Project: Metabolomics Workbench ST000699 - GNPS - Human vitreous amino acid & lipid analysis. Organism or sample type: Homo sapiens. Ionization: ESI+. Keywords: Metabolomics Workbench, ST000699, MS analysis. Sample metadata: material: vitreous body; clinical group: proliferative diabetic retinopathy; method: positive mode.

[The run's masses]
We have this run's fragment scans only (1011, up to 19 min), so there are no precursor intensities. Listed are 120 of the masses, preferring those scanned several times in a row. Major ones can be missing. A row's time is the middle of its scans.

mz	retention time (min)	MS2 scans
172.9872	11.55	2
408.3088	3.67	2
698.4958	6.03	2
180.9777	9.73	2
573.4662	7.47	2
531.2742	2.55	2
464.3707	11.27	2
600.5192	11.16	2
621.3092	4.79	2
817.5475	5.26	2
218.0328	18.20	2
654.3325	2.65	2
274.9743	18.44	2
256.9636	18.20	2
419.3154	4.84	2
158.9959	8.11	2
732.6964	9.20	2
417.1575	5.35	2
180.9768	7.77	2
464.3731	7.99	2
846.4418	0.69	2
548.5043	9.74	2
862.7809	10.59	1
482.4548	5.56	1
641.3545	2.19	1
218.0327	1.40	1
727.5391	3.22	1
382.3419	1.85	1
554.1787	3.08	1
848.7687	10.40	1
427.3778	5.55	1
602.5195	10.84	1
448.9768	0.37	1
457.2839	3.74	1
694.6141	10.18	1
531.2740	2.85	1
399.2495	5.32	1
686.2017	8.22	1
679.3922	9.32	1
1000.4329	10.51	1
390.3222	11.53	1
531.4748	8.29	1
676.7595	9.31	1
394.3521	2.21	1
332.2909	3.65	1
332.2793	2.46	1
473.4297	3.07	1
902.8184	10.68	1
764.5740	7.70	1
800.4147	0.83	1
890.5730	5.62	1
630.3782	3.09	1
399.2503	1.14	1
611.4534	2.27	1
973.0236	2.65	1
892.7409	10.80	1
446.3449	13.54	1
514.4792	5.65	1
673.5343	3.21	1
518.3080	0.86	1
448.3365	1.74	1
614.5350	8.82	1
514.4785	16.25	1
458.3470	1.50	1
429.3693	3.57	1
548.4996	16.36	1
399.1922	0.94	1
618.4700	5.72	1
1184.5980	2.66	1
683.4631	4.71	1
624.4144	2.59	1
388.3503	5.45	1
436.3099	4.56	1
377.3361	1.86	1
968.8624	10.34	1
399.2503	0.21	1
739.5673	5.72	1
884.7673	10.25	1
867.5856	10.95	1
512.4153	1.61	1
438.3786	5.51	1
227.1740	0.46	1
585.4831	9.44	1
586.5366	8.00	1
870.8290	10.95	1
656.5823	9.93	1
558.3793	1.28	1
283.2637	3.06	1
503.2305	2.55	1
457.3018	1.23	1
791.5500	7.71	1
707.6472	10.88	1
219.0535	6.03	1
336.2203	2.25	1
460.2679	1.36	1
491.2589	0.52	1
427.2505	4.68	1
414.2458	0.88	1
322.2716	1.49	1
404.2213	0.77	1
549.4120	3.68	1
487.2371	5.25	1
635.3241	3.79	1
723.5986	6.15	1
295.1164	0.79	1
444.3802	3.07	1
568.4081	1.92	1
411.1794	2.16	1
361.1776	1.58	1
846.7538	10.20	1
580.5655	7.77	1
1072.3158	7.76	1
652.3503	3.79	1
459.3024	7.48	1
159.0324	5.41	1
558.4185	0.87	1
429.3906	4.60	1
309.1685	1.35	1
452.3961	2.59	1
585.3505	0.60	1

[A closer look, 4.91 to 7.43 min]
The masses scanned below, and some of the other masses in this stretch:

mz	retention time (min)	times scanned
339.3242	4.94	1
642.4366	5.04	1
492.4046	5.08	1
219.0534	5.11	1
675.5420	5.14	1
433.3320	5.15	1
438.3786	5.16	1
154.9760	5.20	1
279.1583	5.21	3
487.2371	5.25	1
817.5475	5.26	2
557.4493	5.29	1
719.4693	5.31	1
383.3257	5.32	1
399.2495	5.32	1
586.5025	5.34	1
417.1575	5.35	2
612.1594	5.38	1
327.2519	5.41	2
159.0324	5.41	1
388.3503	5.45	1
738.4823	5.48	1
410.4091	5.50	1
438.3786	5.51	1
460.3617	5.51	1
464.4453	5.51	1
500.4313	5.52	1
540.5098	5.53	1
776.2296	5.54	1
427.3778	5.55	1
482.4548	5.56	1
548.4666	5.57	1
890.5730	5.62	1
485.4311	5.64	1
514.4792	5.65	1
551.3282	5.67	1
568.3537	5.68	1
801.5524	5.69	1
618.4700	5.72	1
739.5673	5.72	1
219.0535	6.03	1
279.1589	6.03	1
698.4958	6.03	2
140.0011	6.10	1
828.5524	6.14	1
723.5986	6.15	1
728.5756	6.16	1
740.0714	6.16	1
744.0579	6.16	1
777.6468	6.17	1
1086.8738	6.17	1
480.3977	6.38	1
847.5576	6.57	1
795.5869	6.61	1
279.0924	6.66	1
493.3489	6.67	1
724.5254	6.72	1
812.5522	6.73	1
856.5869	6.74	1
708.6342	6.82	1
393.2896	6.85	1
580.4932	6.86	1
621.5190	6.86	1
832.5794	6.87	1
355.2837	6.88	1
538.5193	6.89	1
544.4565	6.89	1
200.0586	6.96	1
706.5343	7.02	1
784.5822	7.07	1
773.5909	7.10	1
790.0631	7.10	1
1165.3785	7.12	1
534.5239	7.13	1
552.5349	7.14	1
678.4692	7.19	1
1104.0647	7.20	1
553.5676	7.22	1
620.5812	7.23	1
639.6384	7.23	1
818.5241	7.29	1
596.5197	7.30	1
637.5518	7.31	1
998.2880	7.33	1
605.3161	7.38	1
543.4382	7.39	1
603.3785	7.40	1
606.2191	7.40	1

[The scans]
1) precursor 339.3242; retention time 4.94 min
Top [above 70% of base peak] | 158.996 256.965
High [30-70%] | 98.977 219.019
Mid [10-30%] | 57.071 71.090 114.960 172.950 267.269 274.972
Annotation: No annotation.

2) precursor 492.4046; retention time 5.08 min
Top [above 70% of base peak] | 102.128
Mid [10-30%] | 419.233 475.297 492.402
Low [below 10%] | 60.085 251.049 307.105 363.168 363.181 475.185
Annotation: Candidate ion formulas, none certain: C30H54NO4+, score 0.31. Small ions: 102.128 C6H16N+.

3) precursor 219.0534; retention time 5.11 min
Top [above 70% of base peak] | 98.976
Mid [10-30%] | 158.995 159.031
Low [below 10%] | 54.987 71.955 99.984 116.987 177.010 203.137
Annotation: Likely metal adduct ion.

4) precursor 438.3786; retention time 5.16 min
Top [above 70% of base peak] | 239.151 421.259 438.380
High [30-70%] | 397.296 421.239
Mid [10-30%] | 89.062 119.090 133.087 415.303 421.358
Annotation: Ion formula probably C23H52NO6+.

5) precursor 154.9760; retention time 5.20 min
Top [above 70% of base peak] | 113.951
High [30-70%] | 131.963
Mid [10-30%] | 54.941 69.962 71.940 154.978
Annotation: Likely inorganic or metal-containing ion.

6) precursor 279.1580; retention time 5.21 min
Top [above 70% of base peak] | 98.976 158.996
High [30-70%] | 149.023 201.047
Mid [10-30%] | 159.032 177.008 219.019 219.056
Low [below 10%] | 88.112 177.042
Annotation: Likely calcium adduct ion: CaC10H27N2O4+.

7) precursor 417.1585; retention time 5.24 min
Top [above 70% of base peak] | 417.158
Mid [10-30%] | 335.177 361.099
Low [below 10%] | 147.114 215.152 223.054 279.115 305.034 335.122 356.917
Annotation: Tentatively CC(C)(C)c1ccc(OP2OCC3(COP(O)OC3)CO2)c(C(C)(C)C)c1 (C19H30O6P2, [M+H]+).
Ranked candidates for C19H30O6P2 [M+H]+: CC(C)(C)c1ccc(OP2OCC3(COP(O)OC3)CO2)c(C(C)(C)C)c1: 0.57; something else: 0.43
Annotated peaks: 279.115 C15H20O3P+; 305.034 C11H15O6P2+; 335.177 C19H28O3P+; 361.099 C15H23O6P2+; 417.158 C19H31O6P2+ precursor

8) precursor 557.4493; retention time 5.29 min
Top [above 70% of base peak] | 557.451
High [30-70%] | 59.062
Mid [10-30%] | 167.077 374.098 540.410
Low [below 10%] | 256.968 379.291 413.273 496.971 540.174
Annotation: Ion formula probably C31H61N2O6+. Another ion of the same compound would help confirm this.

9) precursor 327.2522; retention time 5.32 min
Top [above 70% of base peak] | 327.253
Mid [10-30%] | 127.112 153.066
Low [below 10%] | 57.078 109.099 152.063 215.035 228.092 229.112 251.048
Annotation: Ion formula probably C19H35O4+. A better scan would help confirm this.

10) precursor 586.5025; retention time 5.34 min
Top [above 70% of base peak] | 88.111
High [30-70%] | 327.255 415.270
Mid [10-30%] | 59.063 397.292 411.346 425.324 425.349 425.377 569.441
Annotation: Not annotated.

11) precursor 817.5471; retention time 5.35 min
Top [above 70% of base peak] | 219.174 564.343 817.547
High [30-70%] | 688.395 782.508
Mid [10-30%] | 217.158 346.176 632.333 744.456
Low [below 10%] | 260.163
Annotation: C48H73N4O7+; most likely C48H69N3O7 as [M+NH4]+. No structure assigned. Class: Benzene and substituted derivatives.
Ranked candidates for C48H69N3O7 [M+NH4]+: CC(C)(C)c1cc(Cn2c(=O)n(Cc3cc(C(C)(C)C)c(O)c(C(C)(C)C)c3)c(=O)n(C(O)c3cc(C(C)(C)C)c(O)c(C(C)(C)C)c3)c2=O)cc(C(C)(C)C)c1O (in silico): 0.12; CC(C)(C)c1cc(Cn2c(=O)n(Cc3cc(C(C)(C)C)c(O)c(C(C)(C)C)c3)c(=O)n(Cc3cc(C(C)(C)C)c(O)c(C(C)(C)CO)c3)c2=O)cc(C(C)(C)C)c1O (in silico): 0.04; something else: 0.84
Annotated peaks: 217.158 C15H21O+; 219.174 C15H23O+; 346.176 C18H24N3O4+; 564.343 C33H46N3O5+; 632.333 C36H46N3O7+; 688.395 C40H54N3O7+; 817.547 C48H73N4O7+ precursor

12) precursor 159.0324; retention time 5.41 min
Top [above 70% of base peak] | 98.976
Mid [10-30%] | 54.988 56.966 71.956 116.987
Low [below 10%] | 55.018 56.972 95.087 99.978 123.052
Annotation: Likely inorganic or metal-containing ion.

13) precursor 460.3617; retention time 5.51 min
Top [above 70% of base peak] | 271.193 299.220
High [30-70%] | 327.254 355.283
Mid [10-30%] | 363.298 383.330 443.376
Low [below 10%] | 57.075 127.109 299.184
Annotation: Ion formula probably C23H51NNaO6+. Another ion of the same compound would help confirm this.
Annotated peaks: 299.220 C15H32NaO4+; 355.283 C19H40NaO4+

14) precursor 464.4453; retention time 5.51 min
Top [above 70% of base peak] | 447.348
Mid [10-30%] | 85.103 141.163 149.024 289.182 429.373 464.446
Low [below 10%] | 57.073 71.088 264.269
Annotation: Ion formula probably C30H58NO2+. Another ion of the same compound would help confirm this. Some main peaks are unassigned, so the spectrum may be mixed.

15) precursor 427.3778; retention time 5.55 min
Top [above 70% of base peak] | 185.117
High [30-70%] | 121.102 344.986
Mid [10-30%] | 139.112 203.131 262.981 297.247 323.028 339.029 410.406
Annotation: C26H51O4+; most likely C26H50O4 as [M+H]+. No structure assigned.

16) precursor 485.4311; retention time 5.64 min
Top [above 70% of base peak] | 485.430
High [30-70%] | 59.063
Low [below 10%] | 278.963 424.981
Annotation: Ion formula probably C28H57N2O4+. Another ion of the same compound would help confirm this.

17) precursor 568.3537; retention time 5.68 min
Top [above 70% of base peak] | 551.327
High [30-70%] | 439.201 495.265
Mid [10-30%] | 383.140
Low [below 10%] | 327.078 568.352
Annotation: C34H51NO4P+; most likely C34H47O4P as [M+NH4]+. No structure assigned.
Ranked candidates for C34H47O4P [M+NH4]+: bis(2,4-ditert-butylphenyl) phenyl phosphate, CC(C)(C)c1ccc(OP(=O)(Oc2ccccc2)Oc2ccc(C(C)(C)C)cc2C(C)(C)C)c(C(C)(C)C)c1: 0.22; CC(C)(C)c1ccc(OP(=O)(Oc2ccc(C(C)(C)C)cc2)Oc2ccc(C(C)(C)C)cc2C(C)(C)C)cc1 (in silico): 0.12; something else: 0.66
Annotated peaks: 327.078 C18H16O4P+; 383.140 C22H24O4P+; 495.265 C30H40O4P+; 551.327 C34H48O4P+; 568.352 C34H51NO4P+ precursor

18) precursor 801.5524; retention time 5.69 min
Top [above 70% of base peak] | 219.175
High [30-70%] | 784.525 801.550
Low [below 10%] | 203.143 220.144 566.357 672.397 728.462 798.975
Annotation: Tentatively Irganox 3114, CC(C)(C)c1cc(Cn2c(=O)n(Cc3cc(C(C)(C)C)c(O)c(C(C)(C)C)c3)c(=O)n(Cc3cc(C(C)(C)C)c(O)c(C(C)(C)C)c3)c2=O)cc(C(C)(C)C)c1O (C48H69N3O6, [M+NH4]+). Class: Benzene and substituted derivatives.
Ranked candidates for C48H69N3O6 [M+NH4]+: Irganox 3114, CC(C)(C)c1cc(Cn2c(=O)n(Cc3cc(C(C)(C)C)c(O)c(C(C)(C)C)c3)c(=O)n(Cc3cc(C(C)(C)C)c(O)c(C(C)(C)C)c3)c2=O)cc(C(C)(C)C)c1O: 0.66; something else: 0.34
Annotated peaks: 203.143 C14H19O+; 219.175 C15H23O+; 728.462 C44H62N3O6+; 784.525 C48H70N3O6+; 801.550 C48H73N4O6+ precursor

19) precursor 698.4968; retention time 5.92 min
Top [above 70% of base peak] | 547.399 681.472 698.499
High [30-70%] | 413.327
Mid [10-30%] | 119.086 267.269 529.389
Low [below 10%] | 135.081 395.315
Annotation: Ion formula probably C42H68NO7+.
Ranked candidates for C42H64O7 [M+NH4]+: CCCCCCCCCCCCCCCCCC(=O)OCC(O)C1OC(c2ccc(C)c(C)c2)OC2COC(c3ccc(C)c(C)c3)OC21: 0.23; something else: 0.77
Annotated peaks: 119.086 C9H11+; 267.269 C18H35O+; 413.327 C24H45O5+; 529.389 C33H53O5+; 547.399 C33H55O6+; 681.472 C42H65O7+; 698.499 C42H68NO7+ precursor

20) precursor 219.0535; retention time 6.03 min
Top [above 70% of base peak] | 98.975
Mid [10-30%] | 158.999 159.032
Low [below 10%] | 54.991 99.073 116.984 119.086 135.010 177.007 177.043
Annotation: Likely metal adduct ion.

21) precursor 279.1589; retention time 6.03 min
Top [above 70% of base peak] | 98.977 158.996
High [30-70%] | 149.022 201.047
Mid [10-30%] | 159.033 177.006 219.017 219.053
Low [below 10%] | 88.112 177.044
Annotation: Likely calcium adduct ion: CaC10H27N2O4+.

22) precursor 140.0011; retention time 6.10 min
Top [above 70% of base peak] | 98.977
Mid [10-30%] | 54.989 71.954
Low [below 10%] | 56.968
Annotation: Likely inorganic or metal-containing ion.

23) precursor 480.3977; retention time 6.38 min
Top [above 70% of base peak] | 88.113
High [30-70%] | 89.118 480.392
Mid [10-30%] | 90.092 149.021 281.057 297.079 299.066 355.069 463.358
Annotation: Small ions: 90.092 C4H12NO+.

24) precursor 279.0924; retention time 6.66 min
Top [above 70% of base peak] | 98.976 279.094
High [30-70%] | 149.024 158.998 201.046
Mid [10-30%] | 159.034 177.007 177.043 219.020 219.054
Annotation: Ion formula C18H16OP+; adduct and structure open. Some main peaks are unassigned, so the spectrum may be mixed.

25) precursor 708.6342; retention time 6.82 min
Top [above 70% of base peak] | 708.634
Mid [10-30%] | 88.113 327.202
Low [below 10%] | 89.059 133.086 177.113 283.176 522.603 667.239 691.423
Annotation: Small ions: 133.086 C6H13O3+, 88.113 C5H14N+. Commonly read as 133.086 (polyethylene glycol unit), though other structures fit.

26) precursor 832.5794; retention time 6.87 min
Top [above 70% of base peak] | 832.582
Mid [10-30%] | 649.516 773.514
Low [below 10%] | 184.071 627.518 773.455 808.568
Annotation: C46H84NNaO8P+; most likely C46H84NO8P as [M+Na]+. No structure assigned. Class: Glycerophospholipids.
Annotated peaks: 773.514 C43H75NaO8P+; 832.582 C46H84NNaO8P+ precursor

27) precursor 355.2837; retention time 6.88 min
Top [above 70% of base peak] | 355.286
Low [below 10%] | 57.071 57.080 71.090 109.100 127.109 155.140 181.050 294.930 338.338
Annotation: Ion formula C21H39O4+; adduct and structure open. A better scan would help confirm this.

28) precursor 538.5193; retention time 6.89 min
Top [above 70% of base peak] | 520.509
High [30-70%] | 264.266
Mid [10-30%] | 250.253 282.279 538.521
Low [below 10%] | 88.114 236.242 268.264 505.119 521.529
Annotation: A weak lead: Cer 34:1;O2, C34H67NO3, [M+H]+.
Annotated peaks: 250.253 C17H32N+; 268.264 C17H34NO+; 282.279 C18H36NO+; 520.509 C34H66NO2+; 538.521 C34H68NO3+ precursor

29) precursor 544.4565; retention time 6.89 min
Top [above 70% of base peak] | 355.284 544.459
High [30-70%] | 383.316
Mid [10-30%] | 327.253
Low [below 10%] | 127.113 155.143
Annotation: Ion formula C31H62NO6+; adduct and structure open. Class: Glycerolipids.
Annotated peaks: 127.113 C8H15O+; 155.143 C10H19O+; 327.253 C19H35O4+; 355.284 C21H39O4+; 383.316 C23H43O4+; 544.459 C31H62NO6+ precursor

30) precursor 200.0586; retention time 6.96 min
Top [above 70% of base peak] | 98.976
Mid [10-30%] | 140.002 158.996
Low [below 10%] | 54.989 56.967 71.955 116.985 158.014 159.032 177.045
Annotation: Likely calcium adduct ion: CaC7H14NO3+.

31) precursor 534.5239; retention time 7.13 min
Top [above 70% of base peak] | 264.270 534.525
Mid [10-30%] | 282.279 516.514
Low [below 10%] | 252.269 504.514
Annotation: Ion formula C35H68NO2+; adduct and structure open. Class: Sphingolipids.
Annotated peaks: 252.269 C17H34N+; 264.270 C18H34N+; 282.279 C18H36NO+; 516.514 C35H66NO+; 534.525 C35H68NO2+ precursor

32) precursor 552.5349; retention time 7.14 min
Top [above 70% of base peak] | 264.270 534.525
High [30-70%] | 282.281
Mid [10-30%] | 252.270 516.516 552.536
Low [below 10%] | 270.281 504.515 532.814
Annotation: Fragments are those of a ceramide. Mass fits Cer 18:1;O2/17:0, C35H69NO3, as [M+H]+. Double-bond positions are not determined.
Annotated peaks: 252.270 C17H34N+; 264.270 C18H34N+; 270.281 C17H36NO+; 282.281 C18H36NO+; 504.515 C34H66NO+; 516.516 C35H66NO+; 534.525 C35H68NO2+; 552.536 C35H70NO3+ precursor

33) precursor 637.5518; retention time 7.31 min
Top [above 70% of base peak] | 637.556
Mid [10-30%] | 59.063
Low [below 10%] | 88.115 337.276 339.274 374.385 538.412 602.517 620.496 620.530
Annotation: Ion formula probably C38H73N2O5+.

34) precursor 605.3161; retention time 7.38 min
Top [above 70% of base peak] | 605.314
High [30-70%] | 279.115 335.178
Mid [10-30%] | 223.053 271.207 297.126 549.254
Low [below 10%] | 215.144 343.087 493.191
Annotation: Tentative: Bis (2,4-di-tert-butylphenyl) pentaerythritol diphosphite (C33H50O6P2, [M+H]+), CC(C)(C)c1ccc(OP2OCC3(COP(Oc4ccc(C(C)(C)C)cc4C(C)(C)C)OC3)CO2)c(C(C)(C)C)c1, or a close isomer.
Annotated peaks: 215.144 C15H19O+; 223.053 C11H12O3P+; 271.207 C19H27O+; 279.115 C15H20O3P+; 335.178 C19H28O3P+; 605.314 C33H51O6P2+ precursor

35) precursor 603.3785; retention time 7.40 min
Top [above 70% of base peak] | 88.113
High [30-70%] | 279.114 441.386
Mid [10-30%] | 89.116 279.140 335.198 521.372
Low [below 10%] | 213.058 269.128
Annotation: Candidate ion formulas, none certain: C37H51N2O5+, score 0.22. Small ions: 88.113 C5H14N+.

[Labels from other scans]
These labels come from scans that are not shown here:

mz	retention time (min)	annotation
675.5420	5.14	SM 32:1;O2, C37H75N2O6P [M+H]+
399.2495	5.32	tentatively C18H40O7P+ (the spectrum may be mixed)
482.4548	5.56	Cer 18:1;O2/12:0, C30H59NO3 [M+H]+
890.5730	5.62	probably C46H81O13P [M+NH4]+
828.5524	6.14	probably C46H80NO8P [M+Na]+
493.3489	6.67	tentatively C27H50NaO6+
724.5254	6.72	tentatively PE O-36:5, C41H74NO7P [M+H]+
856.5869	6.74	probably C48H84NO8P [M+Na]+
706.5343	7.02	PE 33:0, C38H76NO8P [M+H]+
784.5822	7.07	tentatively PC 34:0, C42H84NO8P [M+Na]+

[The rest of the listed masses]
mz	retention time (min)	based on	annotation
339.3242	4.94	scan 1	not assigned
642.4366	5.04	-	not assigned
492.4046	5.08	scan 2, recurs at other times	not assigned (perhaps background, or a peak's tail)
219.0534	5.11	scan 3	probably a metal adduct ion
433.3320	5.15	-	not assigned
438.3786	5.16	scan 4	tentatively C23H52NO6+
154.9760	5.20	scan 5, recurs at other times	probably an inorganic or metal-containing ion (perhaps background, or a peak's tail)
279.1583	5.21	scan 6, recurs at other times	probably a calcium adduct ion (perhaps background, or a peak's tail)
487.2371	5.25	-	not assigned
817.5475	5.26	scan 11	probably C48H69N3O7 [M+NH4]+
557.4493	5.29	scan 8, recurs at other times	tentatively C31H61N2O6+ (perhaps background, or a peak's tail)
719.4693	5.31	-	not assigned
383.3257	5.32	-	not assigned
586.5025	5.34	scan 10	not assigned
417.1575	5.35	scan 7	tentatively CC(C)(C)c1ccc(OP2OCC3(COP(O)OC3)CO2)c(C(C)(C)C)c1, C19H30O6P2 [M+H]+, usually a lab contaminant
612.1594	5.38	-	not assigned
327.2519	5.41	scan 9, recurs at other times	tentatively C19H35O4+ (perhaps background, or a peak's tail)
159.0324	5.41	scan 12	probably an inorganic or metal-containing ion
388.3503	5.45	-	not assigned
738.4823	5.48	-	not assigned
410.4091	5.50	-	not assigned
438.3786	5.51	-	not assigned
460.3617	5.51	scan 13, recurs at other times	tentatively C23H51NNaO6+ (perhaps background, or a peak's tail)
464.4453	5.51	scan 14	tentatively C30H58NO2+ (the spectrum may be mixed)
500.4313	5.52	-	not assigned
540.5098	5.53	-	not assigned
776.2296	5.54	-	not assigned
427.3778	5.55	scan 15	probably C26H50O4 [M+H]+
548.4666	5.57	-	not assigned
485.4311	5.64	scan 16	tentatively C28H57N2O4+
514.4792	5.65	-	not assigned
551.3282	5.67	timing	probably [M+H]+ of the molecule that gives 568.3537 (C34H47O4P)
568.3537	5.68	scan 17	probably C34H47O4P [M+NH4]+
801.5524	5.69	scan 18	tentatively Irganox 3114, C48H69N3O6 [M+NH4]+, usually a lab contaminant
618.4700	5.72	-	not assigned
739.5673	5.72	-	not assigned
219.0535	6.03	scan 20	probably a metal adduct ion
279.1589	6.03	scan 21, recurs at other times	probably a calcium adduct ion (perhaps background, or a peak's tail)
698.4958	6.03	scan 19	tentatively C42H68NO7+
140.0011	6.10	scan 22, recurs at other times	probably an inorganic or metal-containing ion (perhaps background, or a peak's tail)
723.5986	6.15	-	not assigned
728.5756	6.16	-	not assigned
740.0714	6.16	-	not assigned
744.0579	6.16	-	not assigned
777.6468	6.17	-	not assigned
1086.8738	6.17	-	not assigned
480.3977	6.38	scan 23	not assigned
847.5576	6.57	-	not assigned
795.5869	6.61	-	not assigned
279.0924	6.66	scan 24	probably C18H16OP+ (the spectrum may be mixed)
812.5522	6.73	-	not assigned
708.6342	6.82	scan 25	not assigned
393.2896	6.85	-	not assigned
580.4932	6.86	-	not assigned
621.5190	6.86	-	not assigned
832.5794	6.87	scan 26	probably C46H84NO8P [M+Na]+
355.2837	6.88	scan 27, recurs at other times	probably C21H39O4+ (perhaps background, or a peak's tail)
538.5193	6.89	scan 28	tentatively Cer 34:1;O2, C34H67NO3 [M+H]+
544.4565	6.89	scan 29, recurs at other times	C31H62NO6+ (perhaps background, or a peak's tail)
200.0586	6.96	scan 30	probably a calcium adduct ion
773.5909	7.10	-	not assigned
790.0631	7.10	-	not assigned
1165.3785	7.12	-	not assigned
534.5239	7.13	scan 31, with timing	probably [M+H-H2O]+ of the molecule that gives 552.5349 (Cer 18:1;O2/17:0)
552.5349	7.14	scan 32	Cer 18:1;O2/17:0, C35H69NO3 [M+H]+
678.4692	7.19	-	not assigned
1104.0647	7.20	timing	probably [2M+H]+ of the molecule that gives 552.5349 (Cer 18:1;O2/17:0)
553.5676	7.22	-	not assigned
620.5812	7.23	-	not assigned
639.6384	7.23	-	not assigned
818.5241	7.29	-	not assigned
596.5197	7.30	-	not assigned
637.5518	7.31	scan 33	tentatively C38H73N2O5+
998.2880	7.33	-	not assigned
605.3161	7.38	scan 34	tentatively Bis (2,4-di-tert-butylphenyl) pentaerythritol diphosphite or an isomer, C33H50O6P2 [M+H]+, usually a lab contaminant
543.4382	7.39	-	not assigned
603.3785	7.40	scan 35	not assigned
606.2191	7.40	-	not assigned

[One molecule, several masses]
- At 5.68 min, 2 masses probably come from one molecule, C34H47O4P: 568.3537 [M+NH4]+ and 551.3282 [M+H]+.
- At 7.14 min, 3 masses probably come from one molecule, Cer 18:1;O2/17:0 (C35H69NO3): 552.5349 [M+H]+, 534.5239 [M+H-H2O]+ and 1104.0647 [2M+H]+.